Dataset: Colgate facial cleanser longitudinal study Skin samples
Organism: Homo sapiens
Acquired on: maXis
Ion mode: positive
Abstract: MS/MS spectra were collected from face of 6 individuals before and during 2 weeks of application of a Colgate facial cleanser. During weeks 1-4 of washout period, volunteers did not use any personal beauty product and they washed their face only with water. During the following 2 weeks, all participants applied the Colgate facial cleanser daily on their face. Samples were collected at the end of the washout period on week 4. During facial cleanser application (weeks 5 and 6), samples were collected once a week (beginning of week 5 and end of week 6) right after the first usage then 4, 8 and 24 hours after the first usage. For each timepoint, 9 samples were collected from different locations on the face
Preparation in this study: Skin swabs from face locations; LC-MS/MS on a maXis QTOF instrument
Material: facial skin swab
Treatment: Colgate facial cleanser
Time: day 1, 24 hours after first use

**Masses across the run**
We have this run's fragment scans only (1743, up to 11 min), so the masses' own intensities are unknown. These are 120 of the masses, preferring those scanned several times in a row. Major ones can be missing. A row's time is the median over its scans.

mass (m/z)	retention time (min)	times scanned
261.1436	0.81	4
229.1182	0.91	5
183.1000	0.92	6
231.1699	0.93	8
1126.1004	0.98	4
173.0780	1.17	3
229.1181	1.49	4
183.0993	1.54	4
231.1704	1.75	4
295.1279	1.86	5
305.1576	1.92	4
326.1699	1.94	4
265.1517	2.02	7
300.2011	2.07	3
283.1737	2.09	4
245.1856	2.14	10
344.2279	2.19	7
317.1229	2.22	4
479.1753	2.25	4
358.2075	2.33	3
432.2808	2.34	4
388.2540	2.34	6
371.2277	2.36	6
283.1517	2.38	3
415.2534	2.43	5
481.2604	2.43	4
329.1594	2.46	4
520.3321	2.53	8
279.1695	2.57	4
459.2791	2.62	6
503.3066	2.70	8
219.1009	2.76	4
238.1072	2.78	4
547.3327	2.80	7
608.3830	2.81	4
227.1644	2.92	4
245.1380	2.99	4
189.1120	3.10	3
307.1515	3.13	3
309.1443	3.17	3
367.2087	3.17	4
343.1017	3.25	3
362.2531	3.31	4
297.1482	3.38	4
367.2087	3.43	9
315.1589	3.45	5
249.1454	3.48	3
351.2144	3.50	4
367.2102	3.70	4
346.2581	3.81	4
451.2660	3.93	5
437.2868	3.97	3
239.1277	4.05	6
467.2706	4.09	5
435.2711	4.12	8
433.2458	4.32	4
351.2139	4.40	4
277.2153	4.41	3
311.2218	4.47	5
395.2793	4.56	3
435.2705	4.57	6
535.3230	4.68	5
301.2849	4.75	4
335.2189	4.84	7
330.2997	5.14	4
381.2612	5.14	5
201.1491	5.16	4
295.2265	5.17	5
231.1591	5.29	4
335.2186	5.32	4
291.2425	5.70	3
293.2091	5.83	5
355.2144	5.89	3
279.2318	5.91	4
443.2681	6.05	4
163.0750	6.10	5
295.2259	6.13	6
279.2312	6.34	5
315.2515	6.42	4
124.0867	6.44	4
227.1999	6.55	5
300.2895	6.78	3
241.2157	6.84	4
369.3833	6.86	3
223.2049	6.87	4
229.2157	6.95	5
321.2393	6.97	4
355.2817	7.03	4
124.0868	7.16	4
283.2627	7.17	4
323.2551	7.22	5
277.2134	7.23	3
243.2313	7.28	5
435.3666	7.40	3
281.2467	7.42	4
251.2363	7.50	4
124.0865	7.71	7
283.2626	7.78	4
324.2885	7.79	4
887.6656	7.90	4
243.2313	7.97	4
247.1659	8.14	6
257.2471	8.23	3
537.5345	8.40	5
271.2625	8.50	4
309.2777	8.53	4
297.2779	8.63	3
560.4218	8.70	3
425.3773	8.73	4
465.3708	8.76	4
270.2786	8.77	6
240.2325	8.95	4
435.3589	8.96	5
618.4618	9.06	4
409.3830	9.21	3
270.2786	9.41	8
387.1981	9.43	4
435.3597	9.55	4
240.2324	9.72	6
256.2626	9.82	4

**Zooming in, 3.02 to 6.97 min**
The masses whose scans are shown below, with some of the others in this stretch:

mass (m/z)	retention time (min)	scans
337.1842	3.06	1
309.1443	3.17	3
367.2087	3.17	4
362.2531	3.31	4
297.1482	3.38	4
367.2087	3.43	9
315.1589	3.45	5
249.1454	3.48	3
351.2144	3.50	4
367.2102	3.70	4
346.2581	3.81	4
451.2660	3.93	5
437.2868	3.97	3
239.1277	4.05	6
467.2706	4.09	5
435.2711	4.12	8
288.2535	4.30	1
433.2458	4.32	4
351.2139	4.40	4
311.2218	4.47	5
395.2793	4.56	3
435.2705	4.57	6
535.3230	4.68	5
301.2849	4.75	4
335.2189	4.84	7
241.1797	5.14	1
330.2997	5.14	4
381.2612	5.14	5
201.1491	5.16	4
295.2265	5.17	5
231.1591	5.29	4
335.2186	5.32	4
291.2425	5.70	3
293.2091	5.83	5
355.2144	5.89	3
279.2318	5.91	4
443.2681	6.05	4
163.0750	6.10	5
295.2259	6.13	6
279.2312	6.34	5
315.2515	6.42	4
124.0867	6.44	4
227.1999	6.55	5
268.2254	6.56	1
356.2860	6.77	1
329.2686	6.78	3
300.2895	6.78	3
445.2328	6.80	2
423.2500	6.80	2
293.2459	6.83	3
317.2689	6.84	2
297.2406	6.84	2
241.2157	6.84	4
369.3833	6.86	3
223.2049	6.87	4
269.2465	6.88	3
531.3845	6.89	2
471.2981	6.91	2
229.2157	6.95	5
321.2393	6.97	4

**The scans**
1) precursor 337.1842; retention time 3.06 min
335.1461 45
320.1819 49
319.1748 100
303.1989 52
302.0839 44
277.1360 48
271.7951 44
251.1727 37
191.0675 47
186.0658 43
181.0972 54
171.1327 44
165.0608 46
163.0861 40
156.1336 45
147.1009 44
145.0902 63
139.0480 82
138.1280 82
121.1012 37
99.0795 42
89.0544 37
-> Precursor loses H2O to 319.1748. Small ions: 138.1280 C9H16N+, 121.1012 C9H13+.

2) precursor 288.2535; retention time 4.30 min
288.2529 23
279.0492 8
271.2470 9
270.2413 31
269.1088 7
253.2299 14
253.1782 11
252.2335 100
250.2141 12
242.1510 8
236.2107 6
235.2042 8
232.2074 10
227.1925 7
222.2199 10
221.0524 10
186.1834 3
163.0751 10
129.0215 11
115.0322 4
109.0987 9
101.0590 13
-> Ion formula C16H34NO3+; adduct and structure open.
Assigned peaks: 288.2529: C16H34NO3+ precursor; 270.2413: C16H32NO2+ (H2O lost); 252.2335: C16H30NO+ (2 H2O lost); 235.2042: C16H27O+ (2 H2O + NH3 lost); 222.2199: C15H28N+; 101.0590: C5H9O2+
Chance of each structure for C16H33NO3 [M+H]+: 2-(hydroxymethyl)-5-undecylpyrrolidine-3,4-diol, CCCCCCCCCCCC1NC(CO)C(O)C1O (0.14); none of these (0.86)

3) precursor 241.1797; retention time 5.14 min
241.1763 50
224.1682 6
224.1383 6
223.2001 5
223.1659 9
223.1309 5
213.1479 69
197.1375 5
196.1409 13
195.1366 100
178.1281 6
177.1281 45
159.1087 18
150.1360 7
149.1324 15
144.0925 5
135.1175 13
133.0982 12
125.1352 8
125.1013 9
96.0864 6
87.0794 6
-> Ion formula C14H25O3+; adduct and structure open.
Assigned peaks: 213.1479: C12H21O3+ (C2H4 lost); 195.1366: C12H19O2+ (C2H6O lost); 177.1281: C12H17O+; 149.1324: C11H17+ (C3H8O3 lost); 135.1175: C10H15+; 87.0794: C5H11O+

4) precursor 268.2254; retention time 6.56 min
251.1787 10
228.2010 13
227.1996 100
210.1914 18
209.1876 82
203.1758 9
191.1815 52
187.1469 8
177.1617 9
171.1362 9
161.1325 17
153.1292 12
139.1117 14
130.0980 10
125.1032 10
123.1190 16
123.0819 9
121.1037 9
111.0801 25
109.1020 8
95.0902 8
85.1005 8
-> Tentative composition C16H30NO2+. A better scan would help confirm this. Much of the strong signal is not assigned to this ion.

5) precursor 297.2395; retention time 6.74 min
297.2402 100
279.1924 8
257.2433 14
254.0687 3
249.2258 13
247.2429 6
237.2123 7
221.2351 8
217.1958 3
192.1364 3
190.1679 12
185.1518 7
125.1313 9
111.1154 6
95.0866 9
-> Ion formula C18H33O3+; adduct and structure open. A better scan would help confirm this.

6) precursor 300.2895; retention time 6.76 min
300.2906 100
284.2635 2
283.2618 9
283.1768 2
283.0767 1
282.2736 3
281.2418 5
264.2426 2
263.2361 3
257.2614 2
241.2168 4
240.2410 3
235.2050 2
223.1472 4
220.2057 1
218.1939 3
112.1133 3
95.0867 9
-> Tentatively Palmitoylethanolamide, CCCCCCCCCCCCCCCC(=O)NCCO or a related isomer (C18H37NO2, [M+H]+).

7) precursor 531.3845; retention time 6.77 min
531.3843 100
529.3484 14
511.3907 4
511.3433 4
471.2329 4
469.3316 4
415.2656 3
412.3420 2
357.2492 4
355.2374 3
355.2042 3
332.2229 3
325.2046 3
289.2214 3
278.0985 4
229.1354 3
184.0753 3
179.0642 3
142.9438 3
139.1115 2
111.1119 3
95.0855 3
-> Tentative composition C27H56NaO8+. Another ion of the same compound would help confirm this.

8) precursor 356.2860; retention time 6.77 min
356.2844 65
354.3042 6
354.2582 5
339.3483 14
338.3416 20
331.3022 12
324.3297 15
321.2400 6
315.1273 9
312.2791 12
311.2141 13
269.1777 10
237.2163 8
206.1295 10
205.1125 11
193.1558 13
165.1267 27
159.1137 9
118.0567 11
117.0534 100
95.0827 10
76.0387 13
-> Small ions: 117.0534 C5H9O3+, 76.0387 C2H6NO2+.

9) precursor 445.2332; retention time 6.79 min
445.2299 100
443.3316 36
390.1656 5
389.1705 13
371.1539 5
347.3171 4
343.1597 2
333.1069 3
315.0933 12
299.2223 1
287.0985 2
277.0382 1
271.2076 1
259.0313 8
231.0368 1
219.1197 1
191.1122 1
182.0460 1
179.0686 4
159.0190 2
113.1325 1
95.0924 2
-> Tentative composition C20H39NaO7P+. Another ion of the same compound would help confirm this.

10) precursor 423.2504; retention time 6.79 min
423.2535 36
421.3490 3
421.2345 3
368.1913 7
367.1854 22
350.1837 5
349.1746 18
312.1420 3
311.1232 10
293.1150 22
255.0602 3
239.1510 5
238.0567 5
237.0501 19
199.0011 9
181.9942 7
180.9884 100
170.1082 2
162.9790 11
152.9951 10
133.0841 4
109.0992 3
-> Likely dibutyl 2-dibutoxyphosphorylbutanedioate, CCCCOC(=O)CC(C(=O)OCCCC)P(=O)(OCCCC)OCCCC (C20H39O7P, [M+H]+).
Assigned peaks: 423.2535: C20H40O7P+ precursor; 367.1854: C16H32O7P+ (C4H8 lost); 349.1746: C16H30O6P+ (C4H10O lost); 311.1232: C12H24O7P+; 293.1150: C12H22O6P+; 237.0501: C8H14O6P+; 180.9884: C4H6O6P+; 162.9790: C4H4O5P+; 152.9951: C3H6O5P+
Chance of each structure for C20H39O7P [M+H]+: dibutyl 2-dibutoxyphosphorylbutanedioate, CCCCOC(=O)CC(C(=O)OCCCC)P(=O)(OCCCC)OCCCC (0.75); none of these (0.25)

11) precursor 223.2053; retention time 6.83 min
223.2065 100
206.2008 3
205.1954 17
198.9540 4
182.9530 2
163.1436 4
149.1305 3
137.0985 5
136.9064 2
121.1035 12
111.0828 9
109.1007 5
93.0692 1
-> C15H27O+; most likely C15H26O as [M+H]+. No structure assigned.

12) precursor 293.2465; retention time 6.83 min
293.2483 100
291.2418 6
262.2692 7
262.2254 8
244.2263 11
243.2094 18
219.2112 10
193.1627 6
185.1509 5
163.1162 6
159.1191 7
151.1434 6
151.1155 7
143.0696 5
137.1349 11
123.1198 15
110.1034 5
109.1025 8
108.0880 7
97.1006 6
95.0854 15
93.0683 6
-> C19H33O2+; most likely C19H32O2 as [M+H]+. No structure assigned.

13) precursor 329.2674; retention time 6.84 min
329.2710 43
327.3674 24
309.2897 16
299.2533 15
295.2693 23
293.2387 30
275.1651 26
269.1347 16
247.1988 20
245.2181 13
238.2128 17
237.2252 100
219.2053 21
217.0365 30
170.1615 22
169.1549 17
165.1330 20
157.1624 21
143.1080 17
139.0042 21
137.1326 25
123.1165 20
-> Ion formula C19H37O4+; adduct and structure open. A better scan would help confirm this. Much of the strong signal is not assigned to this ion.

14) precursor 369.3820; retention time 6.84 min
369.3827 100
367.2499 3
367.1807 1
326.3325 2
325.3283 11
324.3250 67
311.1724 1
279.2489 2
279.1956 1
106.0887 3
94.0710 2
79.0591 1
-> Tentatively Stearamidopropyl dimethylamine, CCCCCCCCCCCCCCCCCC(=O)NCCCN(C)C or a related isomer (C23H48N2O, [M+H]+). A better scan would help confirm this.
Assigned peaks: 369.3827: C23H49N2O+ precursor; 324.3250: C21H42NO+ (C2H7N lost)

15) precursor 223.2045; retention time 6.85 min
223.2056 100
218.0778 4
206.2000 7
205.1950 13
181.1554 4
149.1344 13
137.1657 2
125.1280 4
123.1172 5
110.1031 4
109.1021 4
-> Ion formula C15H27O+; adduct and structure open. A better scan would help confirm this.

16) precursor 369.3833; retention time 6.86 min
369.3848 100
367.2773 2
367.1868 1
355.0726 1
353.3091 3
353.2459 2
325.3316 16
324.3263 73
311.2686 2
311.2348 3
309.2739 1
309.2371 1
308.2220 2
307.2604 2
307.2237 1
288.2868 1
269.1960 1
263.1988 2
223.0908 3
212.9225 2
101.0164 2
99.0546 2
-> C23H49N2O+; most likely C23H48N2O as [M+H]+. No structure assigned.
Assigned peaks: 369.3848: C23H49N2O+ precursor; 324.3263: C21H42NO+ (C2H7N lost)
Chance of each structure for C23H48N2O [M+H]+: Stearamidopropyl dimethylamine, CCCCCCCCCCCCCCCCCC(=O)NCCCN(C)C (0.46); N-[3-(dimethylamino)propyl]-16-methylheptadecanamide, CC(C)CCCCCCCCCCCCCCC(=O)NCCCN(C)C (0.14); none of these (0.40)

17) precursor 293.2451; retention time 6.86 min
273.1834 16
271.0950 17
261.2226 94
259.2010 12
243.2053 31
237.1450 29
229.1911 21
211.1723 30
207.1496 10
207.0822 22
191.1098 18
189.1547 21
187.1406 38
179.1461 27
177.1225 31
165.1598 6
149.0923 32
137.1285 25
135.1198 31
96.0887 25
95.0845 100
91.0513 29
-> Ion formula C19H33O2+; adduct and structure open. A better scan would help confirm this.

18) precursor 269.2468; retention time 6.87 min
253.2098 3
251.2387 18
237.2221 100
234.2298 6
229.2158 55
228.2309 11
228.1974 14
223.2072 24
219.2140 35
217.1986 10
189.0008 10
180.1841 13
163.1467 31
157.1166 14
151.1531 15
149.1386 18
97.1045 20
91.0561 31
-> C17H33O2+; most likely C17H32O2 as [M+H]+. No structure assigned.

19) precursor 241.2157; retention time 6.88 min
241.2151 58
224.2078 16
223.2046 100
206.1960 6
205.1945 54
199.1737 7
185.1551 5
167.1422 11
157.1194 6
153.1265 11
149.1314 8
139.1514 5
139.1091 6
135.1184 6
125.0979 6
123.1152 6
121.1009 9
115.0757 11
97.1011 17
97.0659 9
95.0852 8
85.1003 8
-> C15H29O2+; most likely C15H28O2 as [M+H]+. No structure assigned.
Assigned peaks: 241.2151: C15H29O2+ precursor; 223.2046: C15H27O+ (H2O lost); 205.1945: C15H25+ (2 H2O lost); 167.1422: C11H19O+ (C4H10O lost); 153.1265: C10H17O+ (C5H12O lost); 121.1009: C9H13+; 115.0757: C6H11O2+; 97.1011: C7H13+; 97.0659: C6H9O+; 95.0852: C7H11+; 85.1003: C6H13+

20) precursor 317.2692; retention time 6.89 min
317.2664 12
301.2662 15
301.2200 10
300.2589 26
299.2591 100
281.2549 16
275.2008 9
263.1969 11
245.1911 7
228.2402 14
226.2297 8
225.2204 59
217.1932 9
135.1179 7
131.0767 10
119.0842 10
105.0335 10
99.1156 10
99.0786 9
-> C18H37O4+; most likely C18H36O4 as [M+H]+. No structure assigned.
Assigned peaks: 317.2664: C18H37O4+ precursor; 299.2591: C18H35O3+ (H2O lost); 225.2204: C15H29O+ (C3H8O3 lost); 217.1932: C16H25+; 135.1179: C10H15+; 119.0842: C9H11+; 99.1156: C7H15+

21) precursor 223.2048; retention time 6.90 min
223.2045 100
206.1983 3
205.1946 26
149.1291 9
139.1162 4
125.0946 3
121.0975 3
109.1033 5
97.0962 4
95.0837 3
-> Comes out with scan 19, and together they fit one molecule, C15H28O2, as [M+H]+ there and [M+H-H2O]+ here. The ion is then C15H27O+.

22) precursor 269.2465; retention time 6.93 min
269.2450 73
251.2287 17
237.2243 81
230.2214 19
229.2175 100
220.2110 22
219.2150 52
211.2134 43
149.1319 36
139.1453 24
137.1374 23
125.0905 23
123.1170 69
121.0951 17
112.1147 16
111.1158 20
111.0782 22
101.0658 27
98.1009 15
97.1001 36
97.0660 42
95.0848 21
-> C17H33O2+; most likely C17H32O2 as [M+H]+. No structure assigned. Much of the strong signal is not assigned to this ion.

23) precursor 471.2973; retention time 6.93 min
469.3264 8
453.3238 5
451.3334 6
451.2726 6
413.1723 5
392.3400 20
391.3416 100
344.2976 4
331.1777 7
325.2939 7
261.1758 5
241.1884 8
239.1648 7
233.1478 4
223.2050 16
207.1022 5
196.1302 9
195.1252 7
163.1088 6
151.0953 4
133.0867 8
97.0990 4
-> Tentatively CCCCCCCCCCCCCCOCCOCCOCCOCCOS(=O)(=O)O or a related isomer (C22H46O8S, [M+H]+). Class: Organic sulfuric acids and derivatives. A better scan would help confirm this.
Assigned peaks: 391.3416: C22H47O5+ (SO3 lost); 325.2939: C21H41S+; 239.1648: C14H23O3+; 223.2050: C15H27O+; 207.1022: C12H15O3+; 151.0953: C6H15O4+; 133.0867: C6H13O3+

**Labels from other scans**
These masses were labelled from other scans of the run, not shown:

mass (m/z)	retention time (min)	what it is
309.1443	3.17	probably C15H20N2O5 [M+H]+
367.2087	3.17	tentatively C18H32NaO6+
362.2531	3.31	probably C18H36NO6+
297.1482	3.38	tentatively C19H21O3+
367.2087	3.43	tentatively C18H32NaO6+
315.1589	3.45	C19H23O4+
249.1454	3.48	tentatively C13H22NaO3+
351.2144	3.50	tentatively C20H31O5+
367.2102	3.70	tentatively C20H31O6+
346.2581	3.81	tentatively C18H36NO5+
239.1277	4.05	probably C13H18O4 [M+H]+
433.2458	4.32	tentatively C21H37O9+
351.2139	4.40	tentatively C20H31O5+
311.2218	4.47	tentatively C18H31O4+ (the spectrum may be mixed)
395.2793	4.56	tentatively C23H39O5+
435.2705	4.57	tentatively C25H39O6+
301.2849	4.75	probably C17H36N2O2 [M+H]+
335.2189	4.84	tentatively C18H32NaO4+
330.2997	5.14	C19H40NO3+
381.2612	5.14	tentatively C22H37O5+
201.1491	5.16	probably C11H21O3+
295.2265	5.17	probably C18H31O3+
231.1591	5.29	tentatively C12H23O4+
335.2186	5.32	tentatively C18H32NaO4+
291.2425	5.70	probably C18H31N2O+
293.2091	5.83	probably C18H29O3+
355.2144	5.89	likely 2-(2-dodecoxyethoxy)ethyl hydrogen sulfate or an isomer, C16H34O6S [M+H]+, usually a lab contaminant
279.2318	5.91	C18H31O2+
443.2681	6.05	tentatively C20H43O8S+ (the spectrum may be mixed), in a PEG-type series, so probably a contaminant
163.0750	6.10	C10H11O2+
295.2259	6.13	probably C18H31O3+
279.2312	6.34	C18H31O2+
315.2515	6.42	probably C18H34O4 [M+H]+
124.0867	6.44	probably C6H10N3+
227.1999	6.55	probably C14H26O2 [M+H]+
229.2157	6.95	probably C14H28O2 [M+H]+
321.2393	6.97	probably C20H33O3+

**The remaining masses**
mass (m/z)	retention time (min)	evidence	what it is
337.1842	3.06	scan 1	not assigned
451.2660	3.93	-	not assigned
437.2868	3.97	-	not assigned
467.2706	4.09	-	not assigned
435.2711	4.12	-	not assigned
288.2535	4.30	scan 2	C16H34NO3+
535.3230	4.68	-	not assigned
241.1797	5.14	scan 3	C14H25O3+
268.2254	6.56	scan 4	tentatively C16H30NO2+ (the spectrum may be mixed)
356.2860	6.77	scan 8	not assigned
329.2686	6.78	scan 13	probably C19H37O4+ (the spectrum may be mixed)
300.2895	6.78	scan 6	tentatively Palmitoylethanolamide or an isomer, C18H37NO2 [M+H]+
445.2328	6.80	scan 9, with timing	probably [M+Na]+ of the molecule that gives 423.2500 (likely dibutyl 2-dibutoxyphosphorylbutanedioate), usually a lab contaminant
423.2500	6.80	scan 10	likely dibutyl 2-dibutoxyphosphorylbutanedioate, C20H39O7P [M+H]+, usually a lab contaminant
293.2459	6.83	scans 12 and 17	probably C19H32O2 [M+H]+
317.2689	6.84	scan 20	probably C18H36O4 [M+H]+
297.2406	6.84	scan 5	probably C18H33O3+, in a PEG-type series, so probably a contaminant
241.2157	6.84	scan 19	probably C15H28O2 [M+H]+
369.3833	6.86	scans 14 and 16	tentatively Stearamidopropyl dimethylamine or an isomer, C23H48N2O [M+H]+, usually a lab contaminant
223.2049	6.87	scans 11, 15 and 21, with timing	probably [M+H-H2O]+ of the molecule that gives 241.2157 (C15H28O2)
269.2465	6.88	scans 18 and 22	probably C17H32O2 [M+H]+
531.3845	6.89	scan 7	tentatively C27H56NaO8+
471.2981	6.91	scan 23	tentatively CCCCCCCCCCCCCCOCCOCCOCCOCCOS(=O)(=O)O or an isomer, C22H46O8S [M+H]+, usually a lab contaminant

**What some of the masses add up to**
- At 6.80 min, 2 masses probably come from one molecule, likely dibutyl 2-dibutoxyphosphorylbutanedioate (C20H39O7P), usually a lab contaminant: 423.2500 [M+H]+ and 445.2328 [M+Na]+.
- At 6.84 min, 2 masses probably come from one molecule, C15H28O2: 241.2157 [M+H]+ and 223.2049 [M+H-H2O]+.